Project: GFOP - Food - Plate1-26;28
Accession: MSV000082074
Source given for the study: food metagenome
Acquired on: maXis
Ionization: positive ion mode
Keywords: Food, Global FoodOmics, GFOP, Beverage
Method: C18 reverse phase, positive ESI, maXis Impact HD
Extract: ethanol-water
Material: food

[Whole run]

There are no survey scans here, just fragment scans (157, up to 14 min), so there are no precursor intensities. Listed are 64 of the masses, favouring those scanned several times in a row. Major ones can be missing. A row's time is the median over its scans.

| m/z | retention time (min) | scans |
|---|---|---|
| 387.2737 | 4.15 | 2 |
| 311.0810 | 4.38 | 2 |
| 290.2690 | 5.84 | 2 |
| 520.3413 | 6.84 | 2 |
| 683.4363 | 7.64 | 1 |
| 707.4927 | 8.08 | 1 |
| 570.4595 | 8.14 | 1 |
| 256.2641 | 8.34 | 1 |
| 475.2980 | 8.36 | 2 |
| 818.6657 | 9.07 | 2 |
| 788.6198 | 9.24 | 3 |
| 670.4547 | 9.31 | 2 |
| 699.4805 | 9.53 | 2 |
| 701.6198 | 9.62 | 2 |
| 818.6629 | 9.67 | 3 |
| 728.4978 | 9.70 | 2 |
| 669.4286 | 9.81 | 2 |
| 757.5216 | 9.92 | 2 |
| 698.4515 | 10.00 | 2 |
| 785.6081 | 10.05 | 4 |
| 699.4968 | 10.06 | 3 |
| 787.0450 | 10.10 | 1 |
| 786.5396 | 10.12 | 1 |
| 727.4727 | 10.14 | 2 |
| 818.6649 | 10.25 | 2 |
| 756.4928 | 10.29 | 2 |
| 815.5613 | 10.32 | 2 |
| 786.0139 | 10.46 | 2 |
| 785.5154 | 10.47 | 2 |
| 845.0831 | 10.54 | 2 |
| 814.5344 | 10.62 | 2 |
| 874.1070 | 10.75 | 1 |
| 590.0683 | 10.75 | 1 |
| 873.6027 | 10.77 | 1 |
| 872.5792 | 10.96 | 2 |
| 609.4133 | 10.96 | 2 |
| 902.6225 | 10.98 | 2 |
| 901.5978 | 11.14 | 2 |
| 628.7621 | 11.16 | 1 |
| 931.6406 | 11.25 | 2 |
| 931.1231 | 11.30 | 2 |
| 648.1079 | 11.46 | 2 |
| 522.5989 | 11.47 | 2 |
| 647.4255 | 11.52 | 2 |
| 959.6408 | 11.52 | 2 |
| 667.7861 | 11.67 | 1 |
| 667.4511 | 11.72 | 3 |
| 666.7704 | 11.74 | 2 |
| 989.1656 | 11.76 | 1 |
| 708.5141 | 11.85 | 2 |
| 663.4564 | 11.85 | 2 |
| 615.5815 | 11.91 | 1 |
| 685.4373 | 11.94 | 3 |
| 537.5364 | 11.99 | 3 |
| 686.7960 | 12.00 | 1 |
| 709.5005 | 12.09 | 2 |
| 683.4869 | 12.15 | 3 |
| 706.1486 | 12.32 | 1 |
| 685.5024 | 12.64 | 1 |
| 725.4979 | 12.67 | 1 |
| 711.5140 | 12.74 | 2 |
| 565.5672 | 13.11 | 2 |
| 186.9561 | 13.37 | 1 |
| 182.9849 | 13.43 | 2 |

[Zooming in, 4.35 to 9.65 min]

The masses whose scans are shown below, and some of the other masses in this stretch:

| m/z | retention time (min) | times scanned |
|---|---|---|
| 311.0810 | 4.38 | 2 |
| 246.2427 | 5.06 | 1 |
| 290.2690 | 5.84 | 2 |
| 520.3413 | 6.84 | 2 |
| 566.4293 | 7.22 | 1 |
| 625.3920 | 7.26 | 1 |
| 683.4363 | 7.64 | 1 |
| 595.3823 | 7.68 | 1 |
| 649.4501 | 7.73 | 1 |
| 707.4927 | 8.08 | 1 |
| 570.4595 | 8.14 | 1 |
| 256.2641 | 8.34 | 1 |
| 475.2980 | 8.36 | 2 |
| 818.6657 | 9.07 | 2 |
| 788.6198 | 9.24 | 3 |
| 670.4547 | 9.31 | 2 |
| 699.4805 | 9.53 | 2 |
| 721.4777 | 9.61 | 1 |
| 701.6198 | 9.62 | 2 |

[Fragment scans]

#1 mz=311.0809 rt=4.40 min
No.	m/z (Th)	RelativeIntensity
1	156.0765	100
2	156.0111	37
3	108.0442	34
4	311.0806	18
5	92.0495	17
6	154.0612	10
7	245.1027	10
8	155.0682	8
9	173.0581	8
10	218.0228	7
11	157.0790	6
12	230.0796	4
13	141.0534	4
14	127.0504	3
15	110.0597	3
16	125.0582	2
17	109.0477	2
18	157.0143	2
[M+H]+ of C12H14N4O4S, probably Sulfadimethoxine, COc1cc(NS(=O)(=O)c2ccc(N)cc2)nc(OC)n1. (p = 0.79). Likely class: Benzene and substituted derivatives.
Peaks:
  m/z 92.0495 C6H6N+ from *c1ccc(N)cc1
  m/z 108.0442 C6H6NO+
  m/z 154.0612 C6H8N3O2+ from *Nc1cc(OC)nc(OC)n1
  m/z 156.0111 C6H6NO2S+ from *S(=O)(=O)c1ccc(N)cc1
  m/z 156.0765 C6H10N3O2+ from *Nc1cc(OC)nc(OC)n1
  m/z 218.0228 C6H8N3O4S+ from *S(=O)(=O)Nc1cc(OC)nc(OC)n1
  m/z 245.1027 C12H13N4O2+ (loss of H2O2S)
  m/z 311.0806 C12H15N4O4S+ (precursor)
Structure candidates for C12H14N4O4S [M+H]+, most likely first:
  Sulfadimethoxine, COc1cc(NS(=O)(=O)c2ccc(N)cc2)nc(OC)n1, p=0.79
  sulphamoprine, COc1cc(OC)nc(NS(=O)(=O)c2ccc(N)cc2)n1, p=0.09
  Sulfadoxine, COc1ncnc(NS(=O)(=O)c2ccc(N)cc2)c1OC, p=0.05
  none of these, p=0.07

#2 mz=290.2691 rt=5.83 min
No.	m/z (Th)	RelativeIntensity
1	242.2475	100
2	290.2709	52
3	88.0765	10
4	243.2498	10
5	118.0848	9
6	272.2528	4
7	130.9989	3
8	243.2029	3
Likely formula C16H35NO3 ([M+H]+, ion C16H36NO3+). (p = 0.81). Likely class: Organonitrogen compounds.
Peaks:
  m/z 88.0765 C4H10NO+
  m/z 242.2475 C15H32NO+ (loss of CH4O2)
  m/z 290.2709 C16H36NO3+ (precursor)
Structure candidates for C16H35NO3 [M+H]+, most likely first:
  N,N-bis(2-hydroxyethyl)dodecan-1-amine oxide, CCCCCCCCCCCC[N+]([O-])(CCO)CCO, p=0.46
  none of these, p=0.54

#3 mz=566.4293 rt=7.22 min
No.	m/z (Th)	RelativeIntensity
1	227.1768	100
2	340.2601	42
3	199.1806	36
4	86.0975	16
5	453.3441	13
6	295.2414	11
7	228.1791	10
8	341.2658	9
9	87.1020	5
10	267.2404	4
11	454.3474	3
Likely formula C30H55N5O5 ([M+H]+, ion C30H56N5O5+). (p = 0.99). Likely class: Carboxylic acids and derivatives.
Peaks:
  m/z 86.0975 C5H12N+
  m/z 199.1806 C11H23N2O+
  m/z 227.1768 C12H23N2O2+
  m/z 295.2414 C22H31+
  m/z 340.2601 C18H34N3O3+
  m/z 453.3441 C24H45N4O4+
Structure candidates for C30H55N5O5 [M+H]+, most likely first:
  CC(C)CC1NC(=O)C(CC(C)C)NC(=O)C(CC(C)C)NC(=O)C(CC(C)C)NC(=O)C(CC(C)C)NC1=O, p=0.19
  Viscumamide, CCC(C)C1NC(=O)C(CC(C)C)NC(=O)C(C(C)CC)NC(=O)C(CC(C)C)NC(=O)C(CC(C)C)NC1=O, p=0.13
  Clavatustide C, CCC(C)C1NC(=O)C(CC(C)C)NC(=O)C(CC(C)C)NC(=O)C(CC(C)C)NC(=O)C(C(C)CC)NC1=O, p=0.07
  Cyclo-(L-Ile-Leu-Leu-Leu-Leu), CCC(C)C1NC(=O)C(CC(C)C)NC(=O)C(CC(C)C)NC(=O)C(CC(C)C)NC(=O)C(CC(C)C)NC1=O, p=0.07
  none of these, p=0.54

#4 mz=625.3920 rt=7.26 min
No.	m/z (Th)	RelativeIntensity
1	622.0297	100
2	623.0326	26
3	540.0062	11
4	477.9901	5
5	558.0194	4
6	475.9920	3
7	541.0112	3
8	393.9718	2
The ion is C32H58NaO10+. Another ion of the same compound would help confirm this. Some main peaks are unassigned, so the spectrum may be mixed.

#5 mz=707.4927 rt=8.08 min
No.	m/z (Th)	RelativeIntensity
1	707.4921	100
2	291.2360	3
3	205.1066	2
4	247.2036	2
Best ion formula, uncertain: C35H72NaO12+. Another ion of the same compound would help confirm this. (p = 0.73).
Peaks:
  m/z 205.1066 C9H17O5+
  m/z 707.4921 C35H72NaO12+ (precursor)

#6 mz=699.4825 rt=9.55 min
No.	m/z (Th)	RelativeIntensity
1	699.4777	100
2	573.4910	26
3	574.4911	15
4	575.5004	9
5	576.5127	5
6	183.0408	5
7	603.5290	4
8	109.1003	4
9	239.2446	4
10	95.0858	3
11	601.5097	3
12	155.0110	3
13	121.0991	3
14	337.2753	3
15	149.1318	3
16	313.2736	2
Small ions: 149.1318 C11H17+, 95.0858 C7H11+.

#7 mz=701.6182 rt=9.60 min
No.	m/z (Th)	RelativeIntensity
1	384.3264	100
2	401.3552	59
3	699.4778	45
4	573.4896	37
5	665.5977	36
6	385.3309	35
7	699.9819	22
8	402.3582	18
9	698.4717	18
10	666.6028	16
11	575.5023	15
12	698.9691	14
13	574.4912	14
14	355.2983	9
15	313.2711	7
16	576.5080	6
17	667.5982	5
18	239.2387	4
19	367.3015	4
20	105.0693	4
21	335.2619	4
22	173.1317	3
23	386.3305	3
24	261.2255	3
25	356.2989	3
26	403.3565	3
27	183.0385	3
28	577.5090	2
Best ion formula, uncertain: C44H81N2O4+. (p = 0.52).
Peaks:
  m/z 105.0693 C8H9+
  m/z 355.2983 C25H39O+
  m/z 367.3015 C26H39O+
  m/z 384.3264 C26H42NO+
  m/z 401.3552 C26H45N2O+
  m/z 573.4896 C37H65O4+
  m/z 575.5023 C37H67O4+
  m/z 665.5977 C44H77N2O2+ (loss of 2 H2O)
Structure candidates for C44H80N2O4 [M+H]+, most likely first:
  CCCCCCC(O)CCCCCCCCCCC(=O)NCc1cccc(CNC(=O)CCCCCCCCCCC(O)CCCCCC)c1, p=0.14
  CCCCCCC(O)CCCCCCCCCCC(=O)NCc1ccc(CNC(=O)CCCCCCCCCCC(O)CCCCCC)cc1, p=0.08
  none of these, p=0.78

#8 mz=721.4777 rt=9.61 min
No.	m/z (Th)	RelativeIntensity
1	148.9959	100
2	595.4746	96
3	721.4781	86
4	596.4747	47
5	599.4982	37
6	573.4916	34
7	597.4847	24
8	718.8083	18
The ion is C39H71NaO8P+. Another ion of the same compound would help confirm this.

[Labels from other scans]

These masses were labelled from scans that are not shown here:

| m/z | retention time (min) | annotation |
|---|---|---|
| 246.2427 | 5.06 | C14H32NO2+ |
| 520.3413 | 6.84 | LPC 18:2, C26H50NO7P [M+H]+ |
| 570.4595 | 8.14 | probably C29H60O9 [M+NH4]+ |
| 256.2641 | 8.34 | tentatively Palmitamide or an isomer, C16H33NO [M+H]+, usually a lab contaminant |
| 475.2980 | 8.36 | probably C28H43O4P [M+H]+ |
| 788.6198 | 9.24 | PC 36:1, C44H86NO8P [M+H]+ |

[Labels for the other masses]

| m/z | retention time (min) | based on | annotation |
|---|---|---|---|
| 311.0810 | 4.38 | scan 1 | likely Sulfadimethoxine, C12H14N4O4S [M+H]+, often an added standard |
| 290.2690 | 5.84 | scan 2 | probably C16H35NO3 [M+H]+ |
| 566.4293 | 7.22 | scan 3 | probably C30H55N5O5 [M+H]+ |
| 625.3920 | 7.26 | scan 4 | probably C32H58NaO10+ (the spectrum may be mixed) |
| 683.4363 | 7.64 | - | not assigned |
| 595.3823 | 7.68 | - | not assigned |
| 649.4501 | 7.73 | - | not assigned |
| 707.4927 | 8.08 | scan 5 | tentatively C35H72NaO12+ |
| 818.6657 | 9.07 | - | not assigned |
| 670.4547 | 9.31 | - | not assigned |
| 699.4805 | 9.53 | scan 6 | not assigned |
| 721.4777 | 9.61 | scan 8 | probably C39H71NaO8P+ |
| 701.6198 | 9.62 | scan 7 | tentatively C44H81N2O4+ |